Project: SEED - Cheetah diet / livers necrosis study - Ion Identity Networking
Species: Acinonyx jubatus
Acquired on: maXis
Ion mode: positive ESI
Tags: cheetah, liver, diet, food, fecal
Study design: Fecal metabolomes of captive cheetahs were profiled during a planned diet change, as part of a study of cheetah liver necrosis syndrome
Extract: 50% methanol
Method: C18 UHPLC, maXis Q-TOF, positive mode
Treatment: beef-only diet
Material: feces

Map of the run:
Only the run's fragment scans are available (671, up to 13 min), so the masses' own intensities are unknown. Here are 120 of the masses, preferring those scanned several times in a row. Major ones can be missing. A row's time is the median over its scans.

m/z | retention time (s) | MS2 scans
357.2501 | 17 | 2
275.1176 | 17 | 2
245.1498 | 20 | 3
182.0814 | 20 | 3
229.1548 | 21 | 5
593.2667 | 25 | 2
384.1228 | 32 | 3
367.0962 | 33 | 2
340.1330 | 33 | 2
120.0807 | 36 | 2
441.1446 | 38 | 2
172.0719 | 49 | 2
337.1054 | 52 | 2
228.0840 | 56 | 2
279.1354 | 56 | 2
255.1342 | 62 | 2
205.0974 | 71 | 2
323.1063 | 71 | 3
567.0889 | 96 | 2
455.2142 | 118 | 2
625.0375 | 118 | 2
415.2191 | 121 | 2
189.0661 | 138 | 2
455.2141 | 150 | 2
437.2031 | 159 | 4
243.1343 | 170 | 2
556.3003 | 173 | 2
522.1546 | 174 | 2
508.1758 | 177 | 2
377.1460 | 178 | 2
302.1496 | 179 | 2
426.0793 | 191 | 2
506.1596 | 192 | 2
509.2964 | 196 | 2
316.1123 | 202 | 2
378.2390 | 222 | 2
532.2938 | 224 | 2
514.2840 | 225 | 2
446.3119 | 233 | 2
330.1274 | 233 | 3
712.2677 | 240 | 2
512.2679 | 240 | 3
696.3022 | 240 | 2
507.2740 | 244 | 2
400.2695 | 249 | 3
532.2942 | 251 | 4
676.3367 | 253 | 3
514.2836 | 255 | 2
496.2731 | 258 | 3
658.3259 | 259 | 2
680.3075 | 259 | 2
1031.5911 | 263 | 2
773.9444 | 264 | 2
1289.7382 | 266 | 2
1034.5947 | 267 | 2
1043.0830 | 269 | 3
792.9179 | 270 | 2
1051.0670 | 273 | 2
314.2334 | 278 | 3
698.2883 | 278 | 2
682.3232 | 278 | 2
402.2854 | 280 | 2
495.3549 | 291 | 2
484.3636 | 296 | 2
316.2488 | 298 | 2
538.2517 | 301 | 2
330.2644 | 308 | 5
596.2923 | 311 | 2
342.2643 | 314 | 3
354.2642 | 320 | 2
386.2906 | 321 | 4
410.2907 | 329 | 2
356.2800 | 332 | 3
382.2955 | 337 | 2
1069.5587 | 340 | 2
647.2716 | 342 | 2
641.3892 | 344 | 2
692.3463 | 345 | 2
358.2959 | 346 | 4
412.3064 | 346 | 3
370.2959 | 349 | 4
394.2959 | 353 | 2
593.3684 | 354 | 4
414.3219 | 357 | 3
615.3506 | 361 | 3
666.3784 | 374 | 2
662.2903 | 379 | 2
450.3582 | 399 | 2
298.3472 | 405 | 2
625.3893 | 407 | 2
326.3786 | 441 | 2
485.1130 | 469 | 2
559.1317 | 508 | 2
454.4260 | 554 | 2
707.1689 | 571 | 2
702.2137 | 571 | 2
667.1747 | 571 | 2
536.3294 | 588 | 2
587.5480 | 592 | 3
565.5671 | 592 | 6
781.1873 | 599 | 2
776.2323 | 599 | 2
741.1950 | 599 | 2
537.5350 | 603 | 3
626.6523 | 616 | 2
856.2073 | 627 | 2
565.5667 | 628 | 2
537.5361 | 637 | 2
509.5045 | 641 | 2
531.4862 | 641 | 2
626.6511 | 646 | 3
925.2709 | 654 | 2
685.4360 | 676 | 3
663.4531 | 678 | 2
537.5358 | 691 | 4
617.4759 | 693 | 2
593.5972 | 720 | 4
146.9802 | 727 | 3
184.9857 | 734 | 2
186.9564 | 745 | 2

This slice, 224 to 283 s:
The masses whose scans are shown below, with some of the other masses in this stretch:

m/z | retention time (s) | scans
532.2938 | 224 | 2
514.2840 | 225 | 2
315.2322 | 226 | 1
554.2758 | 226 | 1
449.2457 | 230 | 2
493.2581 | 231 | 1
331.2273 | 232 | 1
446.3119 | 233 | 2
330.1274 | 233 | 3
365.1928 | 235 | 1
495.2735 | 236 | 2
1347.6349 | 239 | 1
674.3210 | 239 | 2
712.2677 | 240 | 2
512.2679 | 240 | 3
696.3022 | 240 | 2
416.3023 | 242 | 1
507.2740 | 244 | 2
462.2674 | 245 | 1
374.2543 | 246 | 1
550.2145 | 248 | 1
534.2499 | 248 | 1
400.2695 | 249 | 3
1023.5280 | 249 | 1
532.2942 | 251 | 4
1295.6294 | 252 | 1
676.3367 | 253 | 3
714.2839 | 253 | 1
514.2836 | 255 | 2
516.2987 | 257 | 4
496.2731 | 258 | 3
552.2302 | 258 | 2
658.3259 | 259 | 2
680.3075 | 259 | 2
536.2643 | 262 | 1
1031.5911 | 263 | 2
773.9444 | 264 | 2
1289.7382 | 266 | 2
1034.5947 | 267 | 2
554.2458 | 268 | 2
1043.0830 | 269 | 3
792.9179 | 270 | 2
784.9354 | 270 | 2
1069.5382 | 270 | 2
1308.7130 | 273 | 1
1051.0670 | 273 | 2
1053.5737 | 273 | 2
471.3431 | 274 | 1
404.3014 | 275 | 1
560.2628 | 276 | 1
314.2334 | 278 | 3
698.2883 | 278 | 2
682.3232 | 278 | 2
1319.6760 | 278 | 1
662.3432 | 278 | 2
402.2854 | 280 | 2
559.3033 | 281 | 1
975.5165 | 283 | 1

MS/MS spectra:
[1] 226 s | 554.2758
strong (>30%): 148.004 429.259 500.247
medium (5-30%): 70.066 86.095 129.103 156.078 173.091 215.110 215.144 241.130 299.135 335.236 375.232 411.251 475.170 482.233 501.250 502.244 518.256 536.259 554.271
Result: Fragments: 429.259 C24H38NaO5+, 375.232 C21H36NaO2S+, 70.066 C4H8N+. Ion C26H45NNaO8S+, likely [M+Na]+ of C26H45NO8S; structure open. Estimated probability 0.98. Likely class: Steroids and steroid derivatives.

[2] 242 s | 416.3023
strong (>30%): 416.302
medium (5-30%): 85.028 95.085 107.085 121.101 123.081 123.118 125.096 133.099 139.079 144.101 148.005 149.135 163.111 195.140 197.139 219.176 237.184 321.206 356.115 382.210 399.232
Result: Assigned product ions: 321.206 C19H29O4+, 237.184 C15H25O2+, 123.118 C9H15+, 121.101 C9H13+, 95.085 C7H11+, 85.028 C4H5O2+. acylcarnitine; CAR 15:1;O2; C22H41NO6; [M+H]+. Only the carbons, unsaturation and extra oxygens of the chain are known.

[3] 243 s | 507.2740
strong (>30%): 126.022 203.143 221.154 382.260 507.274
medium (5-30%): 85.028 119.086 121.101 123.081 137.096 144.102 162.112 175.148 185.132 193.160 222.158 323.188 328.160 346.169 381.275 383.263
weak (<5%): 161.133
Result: Assigned ions: 382.260 C21H36NO5+, 221.154 C14H21O2+, 203.143 C14H19O+, 175.148 C13H19+, 144.102 C7H14NO2+, 126.022 C2H8NO3S+. Ion formula probably C23H43N2O8S+. Estimated probability 0.51.

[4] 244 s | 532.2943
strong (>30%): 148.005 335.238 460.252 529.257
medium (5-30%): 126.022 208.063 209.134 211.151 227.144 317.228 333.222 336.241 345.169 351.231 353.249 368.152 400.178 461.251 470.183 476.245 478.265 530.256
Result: Assigned product ions: 460.252 C26H38NO4S+, 335.238 C24H31O+, 333.222 C24H29O+, 126.022 C2H8NO3S+. Composition C26H46NO8S+; not identified further.

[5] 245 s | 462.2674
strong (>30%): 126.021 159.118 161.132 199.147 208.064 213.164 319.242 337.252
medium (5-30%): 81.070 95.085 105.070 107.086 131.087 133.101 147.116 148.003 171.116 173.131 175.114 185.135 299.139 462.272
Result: Ion formula probably C26H40NO4S+. Possibly formed in the source. Estimated probability 0.64.

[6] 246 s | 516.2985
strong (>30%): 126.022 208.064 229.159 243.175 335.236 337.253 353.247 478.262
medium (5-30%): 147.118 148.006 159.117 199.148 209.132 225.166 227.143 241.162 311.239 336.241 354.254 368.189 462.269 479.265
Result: Peaks explained: 353.247 C24H33O2+, 335.236 C24H31O+, 126.022 C2H8NO3S+. [M+H]+ of C26H45NO7S; probably Taurocholic acid, CC(CCC(=O)NCCS(=O)(=O)O)C1CCC2C3C(O)CC4CC(O)CCC4(C)C3CC(O)C12C or a near isomer. Estimated probability 0.77. Likely class: Steroids and steroid derivatives.
Ranked candidates for C26H45NO7S [M+H]+: 0.16 Taurocholic acid, CC(CCC(=O)NCCS(=O)(=O)O)C1CCC2C3C(O)CC4CC(O)CCC4(C)C3CC(O)C12C; 0.12 CC(CCC(=O)NCCS(=O)(=O)O)C1CCC2C3(O)CCC4CC(O)CCC4(C)C3CC(O)C12C; 0.05 CC(CCC(=O)NCCS(=O)(=O)O)C1CCC2C3CC(O)C4CC(O)CCC4(C)C3CC(O)C12C; 0.04 CC(CCC(=O)NCCS(=O)(=O)O)C1C(O)CC2C3C(O)CC4CC(O)CCC4(C)C3CCC21C; 0.63 other

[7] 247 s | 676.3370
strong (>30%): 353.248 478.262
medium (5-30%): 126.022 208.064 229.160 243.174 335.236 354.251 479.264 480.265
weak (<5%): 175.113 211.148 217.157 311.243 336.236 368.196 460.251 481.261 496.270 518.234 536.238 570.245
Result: Fragments: 353.248 C24H33O2+, 335.236 C24H31O+, 243.174 C17H23O+, 126.022 C2H8NO3S+. Ion C32H54NO12S+, likely [M+H]+ of C32H53NO12S; structure open. Estimated probability 0.89. Likely class: Steroids and steroid derivatives.
Ranked candidates for C32H53NO12S [M+H]+: 0.07 CC(CCC(=O)NCCS(=O)(=O)O)C1CCC2C3C(O)CC4CC(=O)CCC4(C)C3CC(OC3OC(CO)C(O)C(O)C3O)C12C (in silico); 0.03 CC(CCC(=O)NCCS(=O)(=O)O)C1CCC2C3C(OC4OC(CO)C(O)C(O)C4O)CC4CC(=O)CCC4(C)C3CC(O)C12C (in silico); 0.90 other

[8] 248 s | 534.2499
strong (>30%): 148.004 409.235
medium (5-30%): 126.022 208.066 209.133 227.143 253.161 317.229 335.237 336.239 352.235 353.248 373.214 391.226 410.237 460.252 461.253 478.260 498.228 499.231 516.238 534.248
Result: Assigned product ions: 460.252 C26H38NO4S+, 409.235 C24H34NaO4+, 148.004 C2H7NNaO3S+. Level 3: related to the [M+Na]+ ion of a known compound, CC(CCC(=O)NCCS(=O)(=O)O)C1CCC2C3C(O)CC4CC(=O)CCC4(C)C3CC(O)C12C, with -H2 (-2.0157 Da). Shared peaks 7, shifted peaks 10. So [M+Na]+ of C26H41NO7S. The scaffold is a hypothesis.

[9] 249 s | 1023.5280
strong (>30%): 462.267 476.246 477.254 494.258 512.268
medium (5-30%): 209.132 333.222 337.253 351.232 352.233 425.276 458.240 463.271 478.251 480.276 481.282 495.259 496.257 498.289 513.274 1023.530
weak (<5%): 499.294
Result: Elutes with scan 8, and the two masses fit one molecule, C26H41NO7S, as [M+Na]+ there and [2M+H]+ here. So this ion is probably C52H83N2O14S2+.

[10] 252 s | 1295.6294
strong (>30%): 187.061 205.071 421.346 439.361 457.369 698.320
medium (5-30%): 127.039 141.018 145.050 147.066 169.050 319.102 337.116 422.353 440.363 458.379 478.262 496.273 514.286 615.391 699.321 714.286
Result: Peaks explained: 457.369 C30H49O3+, 421.346 C30H45O+, 319.102 C13H19O9+, 205.071 C8H13O6+. Ion C61H99O29+, likely [M+H]+ of C61H98O29; structure open. Estimated probability 0.93.

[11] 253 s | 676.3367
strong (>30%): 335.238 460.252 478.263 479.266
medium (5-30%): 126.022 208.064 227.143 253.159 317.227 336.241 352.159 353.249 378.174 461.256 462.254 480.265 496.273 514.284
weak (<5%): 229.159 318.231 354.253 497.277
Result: Neutral losses: C6H12O6 to 496.273. Ion C32H54NO12S+, likely [M+H]+ of C32H53NO12S; structure open. Estimated probability 0.83. Likely class: Steroids and steroid derivatives.

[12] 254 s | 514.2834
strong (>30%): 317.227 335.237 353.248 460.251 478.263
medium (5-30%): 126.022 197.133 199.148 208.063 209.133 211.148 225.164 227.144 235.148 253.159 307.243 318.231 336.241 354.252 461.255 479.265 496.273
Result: Assigned ions: 353.248 C24H33O2+, 335.237 C24H31O+. Composition C26H44NO7S+; not identified further. Estimated probability 1.00. Likely class: Steroids and steroid derivatives.

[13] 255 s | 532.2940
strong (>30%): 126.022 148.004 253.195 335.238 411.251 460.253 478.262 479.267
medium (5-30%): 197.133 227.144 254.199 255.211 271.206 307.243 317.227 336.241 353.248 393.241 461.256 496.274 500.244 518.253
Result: Neutral losses: 2 H2O to 496.274, 3 H2O to 478.262. Fragments: 478.262 C26H40NO5S+, 335.238 C24H31O+. Ion C26H46NO8S+, likely [M+H]+ of C26H45NO8S; structure open. Estimated probability 0.89. Likely class: Steroids and steroid derivatives.
Ranked candidates for C26H45NO8S [M+H]+: 0.45 CC(CC(O)C(=O)NCCS(=O)(=O)O)C1CCC2C3C(O)CC4CC(O)CCC4(C)C3CC(O)C12C; 0.07 CC(CC(O)C(=O)NCCS(=O)(=O)O)C1CC(O)C2C3C(O)CC4CC(O)CCC4(C)C3CCC12C; 0.48 other

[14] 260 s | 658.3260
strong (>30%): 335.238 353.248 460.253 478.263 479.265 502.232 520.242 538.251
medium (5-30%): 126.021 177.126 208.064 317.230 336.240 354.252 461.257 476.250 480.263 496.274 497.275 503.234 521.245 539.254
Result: Neutral losses: C6H10O5 to 496.274, C6H12O6 to 478.263. Fragment formulas: 502.232 C20H40NO11S+, 353.248 C24H33O2+, 335.238 C24H31O+, 126.021 C2H8NO3S+. Ion C32H52NO11S+, likely [M+H]+ of C32H51NO11S; structure open. Estimated probability 0.72.
Ranked candidates for C32H51NO11S [M+H]+: 0.11 CC(CCC(=O)NCCS(=O)(=O)O)C1CCC2C3C(OC4OC(CO)C(O)C(O)C4O)CC4=CC(=O)CCC4(C)C3CCC12C (in silico); 0.05 CC(CCC(=O)NCCS(=O)(=O)O)C1CCC2C3CCC4=CC(=O)CCC4(C)C3CC(OC3OC(CO)C(O)C(O)C3O)C12C (in silico); 0.84 other

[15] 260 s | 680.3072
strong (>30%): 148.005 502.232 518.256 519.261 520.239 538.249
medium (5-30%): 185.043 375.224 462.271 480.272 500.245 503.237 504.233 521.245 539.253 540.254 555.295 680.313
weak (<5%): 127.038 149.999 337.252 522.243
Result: Elutes with scan 14, and the two masses fit one molecule, C32H51NO11S, as [M+H]+ there and [M+Na]+ here. So this ion is probably C32H51NNaO11S+.

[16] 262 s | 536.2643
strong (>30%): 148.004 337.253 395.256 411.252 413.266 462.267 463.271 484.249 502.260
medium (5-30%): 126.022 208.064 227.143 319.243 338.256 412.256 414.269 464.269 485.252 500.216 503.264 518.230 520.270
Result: Assigned product ions: 462.267 C26H40NO4S+, 413.266 C24H38NaO4+, 411.252 C24H36NaO4+, 395.256 C24H36NaO3+, 148.004 C2H7NNaO3S+, 126.022 C2H8NO3S+. [M+Na]+ of C26H43NO7S; a weak lead is CC(CCC(=O)NCCS(=O)(=O)O)C1CCC2C3C(O)CC4CC(O)CCC4(C)C3CC(=O)C12C or something close to it. Estimated probability 0.58.

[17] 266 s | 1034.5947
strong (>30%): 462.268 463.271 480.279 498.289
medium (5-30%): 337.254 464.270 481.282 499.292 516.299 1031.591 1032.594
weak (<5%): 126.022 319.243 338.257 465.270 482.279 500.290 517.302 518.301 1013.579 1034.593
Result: Ion formula probably C46H92N5O16S2+. Another ion of the same compound would help confirm this. Estimated probability 0.67.

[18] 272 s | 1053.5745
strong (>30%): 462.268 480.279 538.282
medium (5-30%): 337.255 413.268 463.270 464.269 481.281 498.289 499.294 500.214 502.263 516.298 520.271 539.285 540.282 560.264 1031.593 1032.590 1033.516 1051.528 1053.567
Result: Composition C52H90N2NaO14S2+; not identified further.

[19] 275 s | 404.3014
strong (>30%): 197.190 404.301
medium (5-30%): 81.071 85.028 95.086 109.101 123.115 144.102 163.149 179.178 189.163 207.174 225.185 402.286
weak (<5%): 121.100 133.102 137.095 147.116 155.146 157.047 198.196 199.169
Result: Assigned product ions: 197.190 C13H25O+, 189.163 C14H21+, 85.028 C4H5O2+. CAR 14:0;O2, C21H41NO6, [M+H]+; acylcarnitine by its class-specific fragments.

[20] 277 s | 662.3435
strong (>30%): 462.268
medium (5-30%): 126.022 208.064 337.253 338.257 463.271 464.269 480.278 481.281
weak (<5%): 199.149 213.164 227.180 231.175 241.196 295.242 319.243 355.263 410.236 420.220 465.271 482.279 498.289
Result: Ranked ion formulas (unconfirmed): C37H48N3O8+, score 0.08. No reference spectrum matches.

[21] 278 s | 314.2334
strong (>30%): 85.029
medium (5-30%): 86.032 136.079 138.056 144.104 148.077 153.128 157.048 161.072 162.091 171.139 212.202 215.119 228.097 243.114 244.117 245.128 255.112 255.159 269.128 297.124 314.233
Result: Assigned ions: 255.159 C14H23O4+, 162.091 C10H12NO+, 153.128 C10H17O+, 85.029 C4H5O2+. Composition C17H32NO4+; not identified further. Estimated probability 0.97. Likely class: Fatty Acyls.

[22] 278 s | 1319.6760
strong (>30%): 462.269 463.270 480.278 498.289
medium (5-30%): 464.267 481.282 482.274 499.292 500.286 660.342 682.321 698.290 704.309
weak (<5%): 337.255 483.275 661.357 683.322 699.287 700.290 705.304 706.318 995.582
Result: Ion C64H107N2O22S2+, likely [2M+H]+ of C32H53NO11S; structure open. Estimated probability 0.80. Likely class: Steroids and steroid derivatives. Another ion of the same compound would help confirm this.

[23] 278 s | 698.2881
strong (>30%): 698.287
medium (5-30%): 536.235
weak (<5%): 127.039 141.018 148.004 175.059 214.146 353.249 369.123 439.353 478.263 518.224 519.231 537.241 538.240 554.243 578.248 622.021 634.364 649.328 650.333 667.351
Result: Neutral losses: C6H10O5 to 536.235, C6H12O6 to 518.224. By mass alone: 127.039 C6H7O3+. No formula scored well. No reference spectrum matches.

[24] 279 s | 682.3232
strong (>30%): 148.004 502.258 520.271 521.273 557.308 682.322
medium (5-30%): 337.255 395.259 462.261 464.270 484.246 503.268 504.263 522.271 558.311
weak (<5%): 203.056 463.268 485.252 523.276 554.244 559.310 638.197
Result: Neutral losses: C6H10O5 to 520.271, C6H12O6 to 502.258. Ion C32H53NNaO11S+, likely [M+Na]+ of C32H53NO11S; structure open. Estimated probability 0.89. Likely class: Steroids and steroid derivatives.
Ranked candidates for C32H53NO11S [M+Na]+: 0.14 CC(CCC(=O)NCCS(=O)(=O)O)C1CCC2C3C(=O)CC4CC(OC5OC(CO)C(O)C(O)C5O)CCC4(C)C3CCC12C (in silico); 0.04 CC(CCC(=O)NCCS(=O)(=O)O)C1CCC2C3C(OC4OC(CO)C(O)C(O)C4O)CC4CC(=O)CCC4(C)C3CCC12C (in silico); 0.82 other

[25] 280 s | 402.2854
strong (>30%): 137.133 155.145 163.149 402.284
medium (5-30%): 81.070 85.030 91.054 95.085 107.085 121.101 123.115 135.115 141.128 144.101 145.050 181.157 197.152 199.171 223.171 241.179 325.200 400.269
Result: Assigned product ions: 325.200 C18H29O5+, 144.101 C7H14NO2+, 141.128 C9H17O+, 137.133 C10H17+, 121.101 C9H13+, 95.085 C7H11+. Ion C21H40NO6+, likely [M+H]+ of C21H39NO6; structure open.

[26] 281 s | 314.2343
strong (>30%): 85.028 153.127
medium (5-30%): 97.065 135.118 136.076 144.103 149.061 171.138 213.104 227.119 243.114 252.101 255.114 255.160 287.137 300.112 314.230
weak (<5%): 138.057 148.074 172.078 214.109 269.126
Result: Neutral losses: C3H9N to 255.160. Ion formula probably C17H32NO4+. This scan alone may not settle the call. Estimated probability 0.86.

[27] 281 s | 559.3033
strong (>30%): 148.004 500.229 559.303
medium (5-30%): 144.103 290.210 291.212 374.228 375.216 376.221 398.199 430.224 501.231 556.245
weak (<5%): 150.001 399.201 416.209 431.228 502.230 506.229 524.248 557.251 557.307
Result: Peaks explained: 500.229 C22H39NNaO8S+, 398.199 C18H33NNaO5S+. Ion C25H48N2NaO8S+, likely [M+Na]+ of C25H48N2O8S; structure open. Estimated probability 0.93.
Ranked candidates for C25H48N2O8S [M+Na]+: 0.22 C[N+](C)(C)CC(CC(=O)[O-])OC(=O)CCCCCCCCCCCCCCC(=O)NCCS(=O)(=O)O (in silico); 0.78 other

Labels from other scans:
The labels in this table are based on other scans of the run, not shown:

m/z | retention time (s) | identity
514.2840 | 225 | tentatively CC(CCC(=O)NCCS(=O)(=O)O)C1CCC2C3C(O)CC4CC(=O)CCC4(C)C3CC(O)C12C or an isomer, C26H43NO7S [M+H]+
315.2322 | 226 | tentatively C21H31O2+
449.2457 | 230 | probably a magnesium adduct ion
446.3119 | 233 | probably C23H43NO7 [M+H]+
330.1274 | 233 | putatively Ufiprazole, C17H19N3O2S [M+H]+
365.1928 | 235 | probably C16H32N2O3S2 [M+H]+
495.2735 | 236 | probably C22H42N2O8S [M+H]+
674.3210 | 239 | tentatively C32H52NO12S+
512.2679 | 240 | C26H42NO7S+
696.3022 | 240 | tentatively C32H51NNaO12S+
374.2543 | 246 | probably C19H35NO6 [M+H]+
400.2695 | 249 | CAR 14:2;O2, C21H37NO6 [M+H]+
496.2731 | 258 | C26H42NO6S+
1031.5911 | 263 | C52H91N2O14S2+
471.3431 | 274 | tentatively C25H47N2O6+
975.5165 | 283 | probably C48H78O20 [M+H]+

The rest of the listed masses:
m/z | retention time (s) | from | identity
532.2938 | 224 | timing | probably [M+H]+ of the molecule that gives 554.2758 (C26H45NO8S)
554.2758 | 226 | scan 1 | probably C26H45NO8S [M+Na]+
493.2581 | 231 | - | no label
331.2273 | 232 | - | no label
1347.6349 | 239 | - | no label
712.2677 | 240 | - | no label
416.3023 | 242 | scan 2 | CAR 15:1;O2, C22H41NO6 [M+H]+
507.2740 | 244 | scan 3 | tentatively C23H43N2O8S+
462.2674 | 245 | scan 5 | tentatively C26H40NO4S+
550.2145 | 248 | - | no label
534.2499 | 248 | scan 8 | probably C26H41NO7S [M+Na]+
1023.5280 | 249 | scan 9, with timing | probably [2M+H]+ of the molecule that gives 534.2499 (C26H41NO7S)
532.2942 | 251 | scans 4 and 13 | probably C26H45NO8S [M+H]+
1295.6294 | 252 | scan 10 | probably C61H98O29 [M+H]+
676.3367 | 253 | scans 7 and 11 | probably C32H53NO12S [M+H]+
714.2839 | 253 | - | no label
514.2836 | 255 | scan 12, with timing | probably [M+H-H2O]+ of the molecule that gives 532.2942 (C26H45NO8S)
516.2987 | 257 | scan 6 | likely Taurocholic acid or an isomer, C26H45NO7S [M+H]+
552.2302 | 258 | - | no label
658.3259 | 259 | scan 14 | probably C32H51NO11S [M+H]+
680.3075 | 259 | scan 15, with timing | probably [M+Na]+ of the molecule that gives 658.3259 (C32H51NO11S)
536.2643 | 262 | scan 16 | tentatively CC(CCC(=O)NCCS(=O)(=O)O)C1CCC2C3C(O)CC4CC(O)CCC4(C)C3CC(=O)C12C or an isomer, C26H43NO7S [M+Na]+
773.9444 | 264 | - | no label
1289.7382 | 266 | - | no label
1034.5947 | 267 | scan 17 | tentatively C46H92N5O16S2+
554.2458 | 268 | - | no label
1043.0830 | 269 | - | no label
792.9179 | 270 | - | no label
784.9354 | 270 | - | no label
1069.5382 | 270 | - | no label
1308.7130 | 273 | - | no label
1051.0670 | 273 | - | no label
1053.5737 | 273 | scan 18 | probably C52H90N2NaO14S2+
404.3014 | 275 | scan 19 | CAR 14:0;O2, C21H41NO6 [M+H]+
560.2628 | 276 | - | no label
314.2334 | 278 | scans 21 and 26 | C17H32NO4+
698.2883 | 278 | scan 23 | no label
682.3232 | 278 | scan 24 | probably C32H53NO11S [M+Na]+
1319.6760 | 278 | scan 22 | probably C32H53NO11S [2M+H]+
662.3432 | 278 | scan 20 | no label
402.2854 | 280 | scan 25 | probably C21H39NO6 [M+H]+
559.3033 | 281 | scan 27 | probably C25H48N2O8S [M+Na]+

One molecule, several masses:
- At 226 s, 2 masses probably come from one molecule, C26H45NO8S: 554.2758 [M+Na]+ and 532.2938 [M+H]+.
- At 248 s, 2 masses probably come from one molecule, C26H41NO7S: 534.2499 [M+Na]+ and 1023.5280 [2M+H]+.
- At 251 s, 2 masses probably come from one molecule, C26H45NO8S: 532.2942 [M+H]+ and 514.2836 [M+H-H2O]+.
- At 259 s, 2 masses probably come from one molecule, C32H51NO11S: 658.3259 [M+H]+ and 680.3075 [M+Na]+.